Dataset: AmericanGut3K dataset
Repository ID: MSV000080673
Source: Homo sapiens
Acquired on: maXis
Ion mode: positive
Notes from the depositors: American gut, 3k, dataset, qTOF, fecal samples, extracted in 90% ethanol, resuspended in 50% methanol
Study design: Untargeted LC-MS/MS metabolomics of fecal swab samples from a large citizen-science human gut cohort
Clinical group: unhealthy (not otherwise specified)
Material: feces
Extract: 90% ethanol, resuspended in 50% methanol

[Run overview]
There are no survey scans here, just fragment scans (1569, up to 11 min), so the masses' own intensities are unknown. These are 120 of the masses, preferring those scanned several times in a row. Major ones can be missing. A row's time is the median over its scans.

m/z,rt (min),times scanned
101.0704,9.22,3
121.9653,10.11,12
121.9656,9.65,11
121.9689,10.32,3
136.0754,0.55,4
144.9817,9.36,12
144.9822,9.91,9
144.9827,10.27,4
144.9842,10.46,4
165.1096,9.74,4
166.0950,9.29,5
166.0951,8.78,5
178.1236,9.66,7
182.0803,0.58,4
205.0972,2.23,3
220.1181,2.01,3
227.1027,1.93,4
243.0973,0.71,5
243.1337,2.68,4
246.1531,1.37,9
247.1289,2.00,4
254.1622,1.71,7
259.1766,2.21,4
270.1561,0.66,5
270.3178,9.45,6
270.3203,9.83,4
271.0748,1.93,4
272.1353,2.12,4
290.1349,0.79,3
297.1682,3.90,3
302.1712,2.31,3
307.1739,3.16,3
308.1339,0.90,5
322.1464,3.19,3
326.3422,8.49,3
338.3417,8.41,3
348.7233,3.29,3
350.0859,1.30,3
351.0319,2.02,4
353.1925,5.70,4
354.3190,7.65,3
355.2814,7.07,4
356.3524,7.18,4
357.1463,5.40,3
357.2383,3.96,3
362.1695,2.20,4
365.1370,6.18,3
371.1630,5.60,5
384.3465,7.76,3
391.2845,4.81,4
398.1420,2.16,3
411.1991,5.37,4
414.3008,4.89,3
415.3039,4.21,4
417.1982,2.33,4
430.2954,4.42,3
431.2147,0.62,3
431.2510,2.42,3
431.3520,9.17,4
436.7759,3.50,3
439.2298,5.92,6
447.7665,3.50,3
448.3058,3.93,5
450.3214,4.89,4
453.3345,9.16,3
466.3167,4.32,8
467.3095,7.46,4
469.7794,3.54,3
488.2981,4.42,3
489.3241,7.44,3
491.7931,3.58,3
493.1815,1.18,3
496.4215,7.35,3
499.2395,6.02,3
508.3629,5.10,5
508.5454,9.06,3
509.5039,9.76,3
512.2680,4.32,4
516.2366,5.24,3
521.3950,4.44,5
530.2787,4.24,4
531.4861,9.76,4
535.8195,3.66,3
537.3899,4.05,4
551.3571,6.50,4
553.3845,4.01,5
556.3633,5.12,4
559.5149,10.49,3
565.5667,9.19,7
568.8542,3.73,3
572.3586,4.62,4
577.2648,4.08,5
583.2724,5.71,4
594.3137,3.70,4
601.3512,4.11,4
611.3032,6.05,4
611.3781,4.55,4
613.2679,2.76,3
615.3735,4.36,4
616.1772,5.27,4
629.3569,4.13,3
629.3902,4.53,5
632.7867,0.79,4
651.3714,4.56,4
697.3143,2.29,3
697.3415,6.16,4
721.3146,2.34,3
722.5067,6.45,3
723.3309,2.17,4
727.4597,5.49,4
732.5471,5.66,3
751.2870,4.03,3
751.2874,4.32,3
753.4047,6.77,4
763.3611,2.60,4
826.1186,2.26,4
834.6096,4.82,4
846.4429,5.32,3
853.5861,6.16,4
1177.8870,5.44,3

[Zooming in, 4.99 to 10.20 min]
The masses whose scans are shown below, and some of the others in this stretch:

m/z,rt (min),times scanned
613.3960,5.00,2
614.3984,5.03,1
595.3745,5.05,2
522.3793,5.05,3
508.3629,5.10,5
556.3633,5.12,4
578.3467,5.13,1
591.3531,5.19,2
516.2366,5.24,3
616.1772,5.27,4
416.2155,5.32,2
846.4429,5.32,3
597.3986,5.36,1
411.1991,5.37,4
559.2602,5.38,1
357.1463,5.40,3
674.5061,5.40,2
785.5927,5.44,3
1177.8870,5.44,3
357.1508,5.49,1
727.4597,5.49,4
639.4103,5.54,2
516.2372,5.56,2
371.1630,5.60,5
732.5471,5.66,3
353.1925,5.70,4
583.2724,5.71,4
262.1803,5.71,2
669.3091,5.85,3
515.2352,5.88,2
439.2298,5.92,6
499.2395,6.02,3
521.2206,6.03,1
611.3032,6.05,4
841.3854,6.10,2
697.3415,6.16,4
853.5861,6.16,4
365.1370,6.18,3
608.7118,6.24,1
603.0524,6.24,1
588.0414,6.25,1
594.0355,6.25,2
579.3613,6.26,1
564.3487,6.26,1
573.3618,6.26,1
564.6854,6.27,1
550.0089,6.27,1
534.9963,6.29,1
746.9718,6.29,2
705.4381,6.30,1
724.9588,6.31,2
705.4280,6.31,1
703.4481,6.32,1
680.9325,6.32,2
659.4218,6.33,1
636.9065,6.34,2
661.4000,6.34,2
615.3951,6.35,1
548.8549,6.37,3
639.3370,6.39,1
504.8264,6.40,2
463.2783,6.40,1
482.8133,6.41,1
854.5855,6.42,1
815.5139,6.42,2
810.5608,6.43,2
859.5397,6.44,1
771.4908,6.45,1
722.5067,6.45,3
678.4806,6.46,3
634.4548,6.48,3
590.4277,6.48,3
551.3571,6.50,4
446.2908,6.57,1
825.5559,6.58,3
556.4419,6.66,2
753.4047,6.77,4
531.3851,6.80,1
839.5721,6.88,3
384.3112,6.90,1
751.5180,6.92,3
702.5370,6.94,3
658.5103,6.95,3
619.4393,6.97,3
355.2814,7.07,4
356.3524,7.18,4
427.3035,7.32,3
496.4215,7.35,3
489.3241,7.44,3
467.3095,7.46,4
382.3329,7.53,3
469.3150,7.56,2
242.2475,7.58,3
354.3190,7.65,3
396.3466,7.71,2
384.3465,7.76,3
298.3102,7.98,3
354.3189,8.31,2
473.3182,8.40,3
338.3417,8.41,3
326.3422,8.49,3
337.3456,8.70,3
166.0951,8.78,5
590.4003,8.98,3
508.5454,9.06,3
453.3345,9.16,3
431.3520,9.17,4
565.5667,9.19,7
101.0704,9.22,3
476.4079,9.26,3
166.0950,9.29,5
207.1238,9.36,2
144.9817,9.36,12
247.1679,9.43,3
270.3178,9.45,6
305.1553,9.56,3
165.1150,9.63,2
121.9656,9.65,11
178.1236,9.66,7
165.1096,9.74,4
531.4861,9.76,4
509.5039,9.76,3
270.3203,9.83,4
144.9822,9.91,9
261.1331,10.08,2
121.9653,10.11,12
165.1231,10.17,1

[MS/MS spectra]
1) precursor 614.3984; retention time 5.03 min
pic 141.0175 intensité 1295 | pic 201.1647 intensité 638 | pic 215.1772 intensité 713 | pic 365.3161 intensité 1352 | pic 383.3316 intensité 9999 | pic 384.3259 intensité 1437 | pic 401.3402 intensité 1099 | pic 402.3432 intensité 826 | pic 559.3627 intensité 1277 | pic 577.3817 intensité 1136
Tentative composition C33H57O10+. The selected precursor is its M+1 isotope peak.

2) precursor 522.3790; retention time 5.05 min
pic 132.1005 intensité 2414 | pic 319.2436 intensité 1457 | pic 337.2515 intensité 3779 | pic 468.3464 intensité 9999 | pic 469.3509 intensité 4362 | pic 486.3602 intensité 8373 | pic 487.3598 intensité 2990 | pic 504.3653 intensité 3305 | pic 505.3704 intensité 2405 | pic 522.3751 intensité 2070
Composition C30H52NO6+; not identified further. This scan alone may not settle the call.

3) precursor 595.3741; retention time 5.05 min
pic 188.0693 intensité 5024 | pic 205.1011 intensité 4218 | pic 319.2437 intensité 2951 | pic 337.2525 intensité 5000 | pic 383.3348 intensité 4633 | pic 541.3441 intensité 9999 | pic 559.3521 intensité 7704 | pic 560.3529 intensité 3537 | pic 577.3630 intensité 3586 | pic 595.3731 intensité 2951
Composition C35H51N2O6+; not identified further. This scan alone may not settle the call.

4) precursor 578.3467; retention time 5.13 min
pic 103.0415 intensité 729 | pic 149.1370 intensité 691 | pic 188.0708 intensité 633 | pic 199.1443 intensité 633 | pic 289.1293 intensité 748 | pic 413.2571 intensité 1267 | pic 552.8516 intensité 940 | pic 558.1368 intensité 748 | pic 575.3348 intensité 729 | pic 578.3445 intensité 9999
Composition C33H49NNaO6+; not identified further. This ion alone may not settle the call.

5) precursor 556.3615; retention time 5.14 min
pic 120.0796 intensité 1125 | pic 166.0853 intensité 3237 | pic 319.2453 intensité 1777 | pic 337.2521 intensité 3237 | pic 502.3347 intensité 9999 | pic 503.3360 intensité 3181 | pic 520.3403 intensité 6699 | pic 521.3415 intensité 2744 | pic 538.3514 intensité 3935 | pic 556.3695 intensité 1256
Tentative composition C33H50NO6+. This scan alone may not settle the call.

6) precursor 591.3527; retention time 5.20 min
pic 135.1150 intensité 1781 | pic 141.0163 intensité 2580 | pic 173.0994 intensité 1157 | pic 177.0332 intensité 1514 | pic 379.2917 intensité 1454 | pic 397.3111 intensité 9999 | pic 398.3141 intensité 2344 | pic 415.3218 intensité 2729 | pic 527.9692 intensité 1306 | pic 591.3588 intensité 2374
Composition C33H51O9+; not identified further.

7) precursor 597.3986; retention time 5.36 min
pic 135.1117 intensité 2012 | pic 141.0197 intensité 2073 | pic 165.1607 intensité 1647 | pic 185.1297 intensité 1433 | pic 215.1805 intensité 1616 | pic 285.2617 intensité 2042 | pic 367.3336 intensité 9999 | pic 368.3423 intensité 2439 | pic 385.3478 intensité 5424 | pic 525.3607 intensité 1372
Tentative composition C33H57O9+. This scan alone may not settle the call.

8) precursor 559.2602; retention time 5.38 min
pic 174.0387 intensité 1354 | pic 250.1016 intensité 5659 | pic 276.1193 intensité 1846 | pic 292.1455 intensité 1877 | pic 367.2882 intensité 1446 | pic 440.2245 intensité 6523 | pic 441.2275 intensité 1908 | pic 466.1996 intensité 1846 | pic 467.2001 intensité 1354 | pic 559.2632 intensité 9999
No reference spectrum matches. No formula scored well.

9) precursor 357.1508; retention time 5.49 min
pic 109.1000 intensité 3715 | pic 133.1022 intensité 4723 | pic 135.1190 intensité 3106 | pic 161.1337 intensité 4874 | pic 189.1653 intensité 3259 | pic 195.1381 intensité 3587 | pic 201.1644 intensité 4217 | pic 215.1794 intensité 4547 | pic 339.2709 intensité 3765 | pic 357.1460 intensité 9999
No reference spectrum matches. No formula scored well.

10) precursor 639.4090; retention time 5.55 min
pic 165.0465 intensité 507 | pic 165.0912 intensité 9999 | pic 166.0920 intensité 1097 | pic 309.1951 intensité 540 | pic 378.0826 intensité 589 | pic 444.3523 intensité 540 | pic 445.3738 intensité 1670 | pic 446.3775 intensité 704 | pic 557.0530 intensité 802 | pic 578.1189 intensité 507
Tentative composition C35H59O10+. Class: Prenol lipids. This scan alone may not settle the call.
Annotated peaks:
- m/z 165.0912 C10H13O2+

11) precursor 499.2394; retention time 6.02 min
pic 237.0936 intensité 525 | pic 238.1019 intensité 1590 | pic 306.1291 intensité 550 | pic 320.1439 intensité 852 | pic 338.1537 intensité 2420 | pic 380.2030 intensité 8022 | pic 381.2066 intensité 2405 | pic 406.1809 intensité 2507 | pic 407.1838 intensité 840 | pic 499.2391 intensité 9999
Composition C31H32FN2O3+; not identified further.

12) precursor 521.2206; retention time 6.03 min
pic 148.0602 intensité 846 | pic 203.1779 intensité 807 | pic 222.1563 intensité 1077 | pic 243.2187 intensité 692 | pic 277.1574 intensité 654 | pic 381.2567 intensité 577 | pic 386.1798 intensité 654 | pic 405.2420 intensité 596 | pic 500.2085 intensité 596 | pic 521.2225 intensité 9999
Tentative composition C31H31FN2NaO3+. This ion alone may not settle the call.

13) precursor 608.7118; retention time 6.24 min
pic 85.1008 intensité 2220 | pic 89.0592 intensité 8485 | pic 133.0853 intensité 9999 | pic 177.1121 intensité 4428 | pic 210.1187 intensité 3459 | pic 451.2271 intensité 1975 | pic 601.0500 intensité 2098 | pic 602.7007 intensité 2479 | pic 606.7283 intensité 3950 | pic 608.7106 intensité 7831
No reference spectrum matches. No formula scored well. By mass alone: 133.0853 C6H13O3+, 89.0592 C4H9O2+, 85.1008 C6H13+.

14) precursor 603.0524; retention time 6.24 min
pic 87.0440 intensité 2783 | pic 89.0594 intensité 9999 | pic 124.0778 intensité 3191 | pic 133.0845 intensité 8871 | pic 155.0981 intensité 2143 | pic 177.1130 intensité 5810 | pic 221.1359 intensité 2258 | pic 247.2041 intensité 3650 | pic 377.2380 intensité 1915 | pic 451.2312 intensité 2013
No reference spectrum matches. No formula scored well. By mass alone: 89.0594 C4H9O2+, 87.0440 C4H7O2+.

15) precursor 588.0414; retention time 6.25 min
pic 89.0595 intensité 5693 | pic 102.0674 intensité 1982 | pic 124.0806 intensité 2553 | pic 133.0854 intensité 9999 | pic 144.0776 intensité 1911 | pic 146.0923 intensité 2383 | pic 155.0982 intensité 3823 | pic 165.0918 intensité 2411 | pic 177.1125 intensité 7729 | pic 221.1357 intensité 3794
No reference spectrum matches. No formula scored well. By mass alone: 146.0923 C5H12N3O2+, 133.0854 C6H13O3+, 89.0595 C4H9O2+.

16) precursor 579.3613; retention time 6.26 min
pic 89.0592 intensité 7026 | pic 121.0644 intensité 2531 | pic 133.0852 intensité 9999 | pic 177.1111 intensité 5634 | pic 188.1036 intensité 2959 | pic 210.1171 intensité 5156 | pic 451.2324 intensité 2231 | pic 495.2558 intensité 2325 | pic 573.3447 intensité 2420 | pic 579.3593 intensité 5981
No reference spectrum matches. No formula scored well. By mass alone: 133.0852 C6H13O3+, 121.0644 C8H9O+, 89.0592 C4H9O2+.

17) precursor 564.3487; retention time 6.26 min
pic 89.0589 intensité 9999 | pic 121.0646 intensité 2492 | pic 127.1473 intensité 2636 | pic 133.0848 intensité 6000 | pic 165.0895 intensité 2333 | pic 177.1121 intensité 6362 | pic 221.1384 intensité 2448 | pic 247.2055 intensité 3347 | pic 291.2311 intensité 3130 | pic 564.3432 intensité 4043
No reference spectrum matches. No formula scored well. By mass alone: 121.0646 C8H9O+.

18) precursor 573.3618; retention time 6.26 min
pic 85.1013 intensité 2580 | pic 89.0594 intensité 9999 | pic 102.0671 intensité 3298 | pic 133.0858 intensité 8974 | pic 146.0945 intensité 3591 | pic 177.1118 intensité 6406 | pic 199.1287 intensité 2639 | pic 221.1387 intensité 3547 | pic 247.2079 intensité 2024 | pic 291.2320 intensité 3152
C30H53O10+; most likely C30H52O10 as [M+H]+. No structure assigned.
Annotated peaks:
- m/z 291.2320 C19H31O2+
- m/z 221.1387 C10H21O5+
- m/z 177.1118 C8H17O4+
- m/z 133.0858 C6H13O3+
- m/z 89.0594 C4H9O2+
- m/z 85.1013 C6H13+

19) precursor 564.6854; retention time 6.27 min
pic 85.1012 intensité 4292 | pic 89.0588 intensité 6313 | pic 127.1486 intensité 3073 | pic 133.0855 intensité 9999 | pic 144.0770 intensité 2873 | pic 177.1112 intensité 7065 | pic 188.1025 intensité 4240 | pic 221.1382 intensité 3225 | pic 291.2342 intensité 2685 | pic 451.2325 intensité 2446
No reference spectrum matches. No formula scored well. By mass alone: 133.0855 C6H13O3+, 85.1012 C6H13+.

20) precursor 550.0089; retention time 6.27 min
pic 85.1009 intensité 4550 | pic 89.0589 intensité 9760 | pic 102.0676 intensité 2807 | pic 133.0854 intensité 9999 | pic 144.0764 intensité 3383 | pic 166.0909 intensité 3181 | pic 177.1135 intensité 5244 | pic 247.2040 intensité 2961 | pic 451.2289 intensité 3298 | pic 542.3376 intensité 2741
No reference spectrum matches. No formula scored well. By mass alone: 144.0764 C5H10N3O2+, 133.0854 C6H13O3+, 85.1009 C6H13+.

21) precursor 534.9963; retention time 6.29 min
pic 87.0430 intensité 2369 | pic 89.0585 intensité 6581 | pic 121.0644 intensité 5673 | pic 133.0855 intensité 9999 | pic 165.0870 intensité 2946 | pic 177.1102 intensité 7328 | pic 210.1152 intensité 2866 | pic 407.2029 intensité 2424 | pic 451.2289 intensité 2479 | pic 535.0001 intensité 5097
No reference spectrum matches. No formula scored well. By mass alone: 133.0855 C6H13O3+, 121.0644 C8H9O+.

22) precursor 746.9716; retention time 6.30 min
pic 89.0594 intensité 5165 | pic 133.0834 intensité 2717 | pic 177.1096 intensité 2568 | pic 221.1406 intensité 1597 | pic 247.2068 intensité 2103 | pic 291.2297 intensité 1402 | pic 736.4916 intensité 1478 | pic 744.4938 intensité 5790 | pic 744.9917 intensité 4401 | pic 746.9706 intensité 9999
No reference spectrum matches. No formula scored well. By mass alone: 89.0594 C4H9O2+.

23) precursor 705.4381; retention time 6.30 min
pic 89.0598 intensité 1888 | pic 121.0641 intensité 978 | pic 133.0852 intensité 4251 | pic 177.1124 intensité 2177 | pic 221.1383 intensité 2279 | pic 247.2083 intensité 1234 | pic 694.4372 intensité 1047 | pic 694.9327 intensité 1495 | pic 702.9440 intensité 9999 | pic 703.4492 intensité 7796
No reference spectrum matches. No formula scored well. By mass alone: 133.0852 C6H13O3+, 121.0641 C8H9O+, 89.0598 C4H9O2+.

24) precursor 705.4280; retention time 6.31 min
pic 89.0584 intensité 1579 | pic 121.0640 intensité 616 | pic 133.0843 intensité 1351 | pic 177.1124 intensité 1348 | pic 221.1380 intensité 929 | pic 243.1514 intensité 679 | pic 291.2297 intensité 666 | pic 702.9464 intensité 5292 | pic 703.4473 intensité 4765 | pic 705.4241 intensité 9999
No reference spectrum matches. No formula scored well. By mass alone: 121.0640 C8H9O+.

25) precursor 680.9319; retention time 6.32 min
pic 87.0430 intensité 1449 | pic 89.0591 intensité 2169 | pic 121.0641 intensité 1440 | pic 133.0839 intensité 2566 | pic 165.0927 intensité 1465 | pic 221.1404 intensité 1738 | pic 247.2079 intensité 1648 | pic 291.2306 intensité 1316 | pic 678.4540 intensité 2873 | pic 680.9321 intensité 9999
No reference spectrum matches. No formula scored well. By mass alone: 121.0641 C8H9O+, 89.0591 C4H9O2+.

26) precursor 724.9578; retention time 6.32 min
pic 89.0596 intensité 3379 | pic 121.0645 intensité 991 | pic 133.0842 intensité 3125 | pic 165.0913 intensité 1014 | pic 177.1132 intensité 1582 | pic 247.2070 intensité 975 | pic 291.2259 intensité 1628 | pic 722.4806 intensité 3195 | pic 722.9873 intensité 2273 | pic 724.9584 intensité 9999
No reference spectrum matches. No formula scored well. By mass alone: 121.0645 C8H9O+, 89.0596 C4H9O2+.

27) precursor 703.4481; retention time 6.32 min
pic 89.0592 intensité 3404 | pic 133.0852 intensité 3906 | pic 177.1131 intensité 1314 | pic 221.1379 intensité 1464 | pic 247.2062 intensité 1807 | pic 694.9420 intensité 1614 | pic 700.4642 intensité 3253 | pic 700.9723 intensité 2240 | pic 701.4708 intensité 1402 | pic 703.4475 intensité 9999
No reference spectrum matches. No formula scored well. By mass alone: 133.0852 C6H13O3+, 89.0592 C4H9O2+.

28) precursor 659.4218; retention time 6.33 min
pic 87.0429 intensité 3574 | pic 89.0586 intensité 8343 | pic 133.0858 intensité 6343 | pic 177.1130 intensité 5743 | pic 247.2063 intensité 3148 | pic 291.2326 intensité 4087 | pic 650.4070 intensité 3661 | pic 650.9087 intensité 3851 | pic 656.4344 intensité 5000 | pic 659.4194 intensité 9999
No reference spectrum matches. No formula scored well. By mass alone: 133.0858 C6H13O3+.

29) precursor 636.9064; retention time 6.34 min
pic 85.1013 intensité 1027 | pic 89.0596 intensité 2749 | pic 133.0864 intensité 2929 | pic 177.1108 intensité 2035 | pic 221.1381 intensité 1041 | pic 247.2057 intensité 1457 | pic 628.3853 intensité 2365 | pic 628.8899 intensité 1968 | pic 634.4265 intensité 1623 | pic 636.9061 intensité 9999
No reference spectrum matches. No formula scored well. By mass alone: 89.0596 C4H9O2+, 85.1013 C6H13+.

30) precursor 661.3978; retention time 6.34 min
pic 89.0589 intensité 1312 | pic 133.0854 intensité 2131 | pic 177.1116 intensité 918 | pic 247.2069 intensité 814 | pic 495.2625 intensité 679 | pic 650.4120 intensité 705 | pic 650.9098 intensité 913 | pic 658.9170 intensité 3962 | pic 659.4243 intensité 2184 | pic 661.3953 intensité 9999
Tentative composition C30H61O15+.

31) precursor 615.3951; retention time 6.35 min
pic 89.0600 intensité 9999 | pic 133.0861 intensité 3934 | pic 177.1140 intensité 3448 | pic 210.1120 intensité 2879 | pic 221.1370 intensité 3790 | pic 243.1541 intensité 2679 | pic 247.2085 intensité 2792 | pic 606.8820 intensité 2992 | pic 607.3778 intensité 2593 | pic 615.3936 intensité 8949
Tentative composition C29H59O13+. This scan alone may not settle the call.

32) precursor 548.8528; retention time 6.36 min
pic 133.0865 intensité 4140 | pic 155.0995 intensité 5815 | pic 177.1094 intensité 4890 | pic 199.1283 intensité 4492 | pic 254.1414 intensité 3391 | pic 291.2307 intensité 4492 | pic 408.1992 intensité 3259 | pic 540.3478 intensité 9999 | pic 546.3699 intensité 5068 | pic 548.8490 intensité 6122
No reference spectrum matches. No formula scored well.

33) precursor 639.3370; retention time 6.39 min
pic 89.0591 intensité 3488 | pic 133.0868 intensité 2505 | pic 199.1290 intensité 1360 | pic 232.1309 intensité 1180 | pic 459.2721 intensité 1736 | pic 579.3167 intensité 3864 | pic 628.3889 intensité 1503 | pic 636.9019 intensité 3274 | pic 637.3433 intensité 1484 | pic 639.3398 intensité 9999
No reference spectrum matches. No formula scored well. Mass differences fit C6H12O6 to 459.2721. By mass alone: 89.0591 C4H9O2+.

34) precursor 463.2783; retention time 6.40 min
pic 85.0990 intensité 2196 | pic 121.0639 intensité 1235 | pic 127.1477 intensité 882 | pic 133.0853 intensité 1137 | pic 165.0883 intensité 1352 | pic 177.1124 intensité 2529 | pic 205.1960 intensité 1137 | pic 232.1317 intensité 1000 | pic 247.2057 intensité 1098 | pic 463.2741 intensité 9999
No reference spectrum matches. No formula scored well. By mass alone: 133.0853 C6H13O3+, 127.1477 C9H19+.

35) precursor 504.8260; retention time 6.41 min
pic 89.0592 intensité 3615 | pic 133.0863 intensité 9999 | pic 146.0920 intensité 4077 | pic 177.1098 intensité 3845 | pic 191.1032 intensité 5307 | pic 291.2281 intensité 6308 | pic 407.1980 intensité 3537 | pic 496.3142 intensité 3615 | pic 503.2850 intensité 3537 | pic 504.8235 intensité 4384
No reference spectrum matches. No formula scored well. By mass alone: 146.0920 C5H12N3O2+, 89.0592 C4H9O2+.

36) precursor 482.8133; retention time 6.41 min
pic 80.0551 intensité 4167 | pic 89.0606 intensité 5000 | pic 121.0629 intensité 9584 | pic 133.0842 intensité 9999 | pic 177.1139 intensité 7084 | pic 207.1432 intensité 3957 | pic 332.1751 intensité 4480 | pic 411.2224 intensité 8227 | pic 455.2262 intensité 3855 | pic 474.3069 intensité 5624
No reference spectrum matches. No formula scored well.

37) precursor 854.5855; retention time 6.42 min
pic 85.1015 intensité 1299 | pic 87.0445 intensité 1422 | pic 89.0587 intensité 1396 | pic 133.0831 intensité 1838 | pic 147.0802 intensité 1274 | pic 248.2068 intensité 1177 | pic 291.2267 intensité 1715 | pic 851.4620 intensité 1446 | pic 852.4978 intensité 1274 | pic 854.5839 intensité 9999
Tentative composition C43H84NO15+. This scan alone may not settle the call.

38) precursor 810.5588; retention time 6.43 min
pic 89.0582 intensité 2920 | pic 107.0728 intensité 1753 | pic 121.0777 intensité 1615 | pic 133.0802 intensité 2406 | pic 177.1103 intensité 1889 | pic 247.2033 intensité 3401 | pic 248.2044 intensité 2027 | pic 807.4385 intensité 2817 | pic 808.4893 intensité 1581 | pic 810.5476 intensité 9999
Tentative composition C41H80NO14+. This scan alone may not settle the call. Some main peaks are unassigned, so the spectrum may be mixed.

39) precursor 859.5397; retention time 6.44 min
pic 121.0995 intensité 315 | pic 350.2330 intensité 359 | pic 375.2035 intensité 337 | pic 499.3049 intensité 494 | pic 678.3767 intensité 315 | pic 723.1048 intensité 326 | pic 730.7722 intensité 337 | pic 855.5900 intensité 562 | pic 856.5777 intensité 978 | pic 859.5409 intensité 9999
Tentative composition C43H80NaO15+. This scan alone may not settle the call.

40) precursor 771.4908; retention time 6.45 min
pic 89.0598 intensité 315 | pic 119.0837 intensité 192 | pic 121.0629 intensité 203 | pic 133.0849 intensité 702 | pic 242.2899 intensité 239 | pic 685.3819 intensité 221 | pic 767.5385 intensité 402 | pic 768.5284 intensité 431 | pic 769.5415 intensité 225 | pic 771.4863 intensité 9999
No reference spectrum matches. No formula scored well. By mass alone: 89.0598 C4H9O2+.

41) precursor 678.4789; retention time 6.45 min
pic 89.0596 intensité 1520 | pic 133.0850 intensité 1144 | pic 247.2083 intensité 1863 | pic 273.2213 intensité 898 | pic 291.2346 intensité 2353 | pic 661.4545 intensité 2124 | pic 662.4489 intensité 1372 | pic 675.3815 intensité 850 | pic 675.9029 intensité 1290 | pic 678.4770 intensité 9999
C35H68NO11+; most likely C35H64O11 as [M+NH4]+. No structure assigned.

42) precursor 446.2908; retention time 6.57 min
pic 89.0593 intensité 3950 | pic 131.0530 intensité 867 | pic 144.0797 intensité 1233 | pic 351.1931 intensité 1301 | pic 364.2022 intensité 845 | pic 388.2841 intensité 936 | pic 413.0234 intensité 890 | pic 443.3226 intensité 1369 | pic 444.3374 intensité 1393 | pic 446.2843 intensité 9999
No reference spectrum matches. No formula scored well. By mass alone: 89.0593 C4H9O2+.

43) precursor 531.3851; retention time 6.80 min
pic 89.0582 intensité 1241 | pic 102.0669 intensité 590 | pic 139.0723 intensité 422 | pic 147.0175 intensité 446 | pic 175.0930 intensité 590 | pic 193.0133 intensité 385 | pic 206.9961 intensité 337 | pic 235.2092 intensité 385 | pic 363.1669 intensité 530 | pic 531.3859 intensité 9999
Tentative composition C27H56NaO8+. This ion alone may not settle the call.

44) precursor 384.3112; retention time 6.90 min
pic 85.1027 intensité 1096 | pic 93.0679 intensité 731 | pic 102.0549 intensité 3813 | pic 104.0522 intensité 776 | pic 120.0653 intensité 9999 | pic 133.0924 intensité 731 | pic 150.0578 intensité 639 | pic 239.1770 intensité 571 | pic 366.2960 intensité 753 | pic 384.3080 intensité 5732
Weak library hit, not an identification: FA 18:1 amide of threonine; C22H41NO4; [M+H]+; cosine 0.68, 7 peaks. Candidate ion formulas, none certain: C22H42NO4+, score 0.44. By mass alone: 120.0653 C4H10NO3+, 102.0549 C4H8NO2+.

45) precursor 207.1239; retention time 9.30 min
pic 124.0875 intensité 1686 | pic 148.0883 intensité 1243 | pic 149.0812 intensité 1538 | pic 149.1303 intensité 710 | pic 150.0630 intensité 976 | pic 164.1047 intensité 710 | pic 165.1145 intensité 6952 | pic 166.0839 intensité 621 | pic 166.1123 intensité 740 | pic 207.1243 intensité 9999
Composition C10H15N4O+; not identified further. This scan alone may not settle the call.

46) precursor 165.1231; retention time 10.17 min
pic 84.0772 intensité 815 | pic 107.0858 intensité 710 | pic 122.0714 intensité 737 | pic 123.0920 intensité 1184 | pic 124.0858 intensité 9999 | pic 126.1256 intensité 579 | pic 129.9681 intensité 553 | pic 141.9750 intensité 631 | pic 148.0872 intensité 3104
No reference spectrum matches. No formula scored well.

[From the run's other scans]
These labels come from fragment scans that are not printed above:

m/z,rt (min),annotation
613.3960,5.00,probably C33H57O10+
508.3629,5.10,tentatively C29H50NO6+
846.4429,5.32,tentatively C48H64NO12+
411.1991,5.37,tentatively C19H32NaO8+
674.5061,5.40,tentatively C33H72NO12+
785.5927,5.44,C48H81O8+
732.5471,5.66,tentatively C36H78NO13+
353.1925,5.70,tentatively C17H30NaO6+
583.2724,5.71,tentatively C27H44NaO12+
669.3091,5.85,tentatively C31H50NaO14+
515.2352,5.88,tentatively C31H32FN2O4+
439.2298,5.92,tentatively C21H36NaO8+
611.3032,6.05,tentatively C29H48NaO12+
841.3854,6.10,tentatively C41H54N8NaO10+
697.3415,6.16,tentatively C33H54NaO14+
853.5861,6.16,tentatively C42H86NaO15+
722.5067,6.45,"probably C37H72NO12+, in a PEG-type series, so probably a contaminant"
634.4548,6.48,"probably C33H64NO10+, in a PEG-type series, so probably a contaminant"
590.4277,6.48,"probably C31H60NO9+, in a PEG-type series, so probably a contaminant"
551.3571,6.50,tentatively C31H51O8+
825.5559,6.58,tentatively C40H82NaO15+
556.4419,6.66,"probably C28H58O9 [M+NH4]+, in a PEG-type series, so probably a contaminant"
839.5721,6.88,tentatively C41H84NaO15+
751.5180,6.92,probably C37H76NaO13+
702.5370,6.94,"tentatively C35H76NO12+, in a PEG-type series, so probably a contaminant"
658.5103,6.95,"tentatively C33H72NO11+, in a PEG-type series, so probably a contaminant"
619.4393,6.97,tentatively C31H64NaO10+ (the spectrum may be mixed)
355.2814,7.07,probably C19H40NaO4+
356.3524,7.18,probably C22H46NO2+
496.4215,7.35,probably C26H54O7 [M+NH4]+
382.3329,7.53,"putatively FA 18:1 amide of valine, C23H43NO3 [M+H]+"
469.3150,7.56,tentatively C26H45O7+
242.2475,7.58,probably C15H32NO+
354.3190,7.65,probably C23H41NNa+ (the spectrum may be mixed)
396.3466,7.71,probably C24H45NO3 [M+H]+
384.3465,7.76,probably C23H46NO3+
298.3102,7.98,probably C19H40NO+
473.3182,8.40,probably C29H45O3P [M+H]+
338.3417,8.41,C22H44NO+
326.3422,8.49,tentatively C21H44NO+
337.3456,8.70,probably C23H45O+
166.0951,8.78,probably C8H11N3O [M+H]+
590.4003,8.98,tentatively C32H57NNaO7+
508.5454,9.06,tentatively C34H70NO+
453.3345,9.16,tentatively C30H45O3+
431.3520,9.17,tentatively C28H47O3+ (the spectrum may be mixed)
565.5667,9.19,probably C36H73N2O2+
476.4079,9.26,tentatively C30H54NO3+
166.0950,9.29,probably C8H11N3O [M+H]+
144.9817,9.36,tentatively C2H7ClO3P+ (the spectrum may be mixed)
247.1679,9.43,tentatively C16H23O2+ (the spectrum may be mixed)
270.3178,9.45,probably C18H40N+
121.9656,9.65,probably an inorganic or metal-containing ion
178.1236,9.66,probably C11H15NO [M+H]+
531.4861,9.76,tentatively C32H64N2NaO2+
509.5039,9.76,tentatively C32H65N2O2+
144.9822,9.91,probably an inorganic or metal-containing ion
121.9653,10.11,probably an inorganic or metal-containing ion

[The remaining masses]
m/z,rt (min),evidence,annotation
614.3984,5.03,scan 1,perhaps an isotope peak of C33H57O10+
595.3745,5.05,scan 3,probably C35H51N2O6+
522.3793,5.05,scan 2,probably C30H52NO6+
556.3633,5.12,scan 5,tentatively C33H50NO6+
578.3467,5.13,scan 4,probably C33H49NNaO6+
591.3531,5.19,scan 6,probably C33H51O9+
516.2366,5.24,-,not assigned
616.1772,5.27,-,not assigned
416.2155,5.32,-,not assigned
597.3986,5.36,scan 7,tentatively C33H57O9+
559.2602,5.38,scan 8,not assigned
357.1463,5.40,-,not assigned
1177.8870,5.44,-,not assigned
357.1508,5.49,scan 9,not assigned
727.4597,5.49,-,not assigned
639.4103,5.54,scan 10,tentatively C35H59O10+
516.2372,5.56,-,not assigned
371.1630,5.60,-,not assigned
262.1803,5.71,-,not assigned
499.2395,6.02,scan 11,probably C31H32FN2O3+
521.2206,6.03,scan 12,tentatively C31H31FN2NaO3+
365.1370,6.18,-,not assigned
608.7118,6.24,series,"probably a PEG-type polymer or detergent, in a series 44.026 Da apart in neutral mass"
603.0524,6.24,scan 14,not assigned
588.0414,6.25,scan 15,not assigned
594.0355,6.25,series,"probably a PEG-type polymer or detergent, in a series 44.026 Da apart in neutral mass"
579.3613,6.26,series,"probably a PEG-type polymer or detergent, in a series 44.026 Da apart in neutral mass"
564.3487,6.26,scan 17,not assigned
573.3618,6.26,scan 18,probably C30H52O10 [M+H]+
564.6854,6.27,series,"probably a PEG-type polymer or detergent, in a series 44.026 Da apart in neutral mass"
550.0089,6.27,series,"probably a PEG-type polymer or detergent, in a series 44.026 Da apart in neutral mass"
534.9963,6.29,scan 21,not assigned
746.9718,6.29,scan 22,not assigned
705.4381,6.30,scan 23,not assigned
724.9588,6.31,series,"probably a PEG-type polymer or detergent, in a series 44.026 Da apart in neutral mass"
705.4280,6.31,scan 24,not assigned
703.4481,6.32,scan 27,not assigned
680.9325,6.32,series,"probably a PEG-type polymer or detergent, in a series 44.026 Da apart in neutral mass"
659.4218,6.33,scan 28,not assigned
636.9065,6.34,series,"probably a PEG-type polymer or detergent, in a series 44.026 Da apart in neutral mass"
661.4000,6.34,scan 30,tentatively C30H61O15+
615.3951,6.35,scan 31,tentatively C29H59O13+
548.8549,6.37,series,"probably a PEG-type polymer or detergent, in a series 44.026 Da apart in neutral mass"
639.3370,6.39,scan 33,not assigned
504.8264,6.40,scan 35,not assigned
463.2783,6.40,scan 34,not assigned
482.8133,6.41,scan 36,not assigned
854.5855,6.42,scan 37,tentatively C43H84NO15+
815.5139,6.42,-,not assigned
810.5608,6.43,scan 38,tentatively C41H80NO14+ (the spectrum may be mixed)
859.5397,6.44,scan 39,tentatively C43H80NaO15+
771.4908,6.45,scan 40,not assigned
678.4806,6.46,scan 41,"probably C35H64O11 [M+NH4]+, in a PEG-type series, so probably a contaminant"
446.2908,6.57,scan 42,not assigned
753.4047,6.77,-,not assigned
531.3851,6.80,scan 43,tentatively C27H56NaO8+
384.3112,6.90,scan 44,not assigned
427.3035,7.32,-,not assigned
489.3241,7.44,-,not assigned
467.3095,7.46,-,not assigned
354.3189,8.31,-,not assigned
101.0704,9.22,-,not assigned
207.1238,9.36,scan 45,probably C10H15N4O+
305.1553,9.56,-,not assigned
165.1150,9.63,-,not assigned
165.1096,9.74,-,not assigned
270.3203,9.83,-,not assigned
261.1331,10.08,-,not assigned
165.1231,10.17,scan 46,not assigned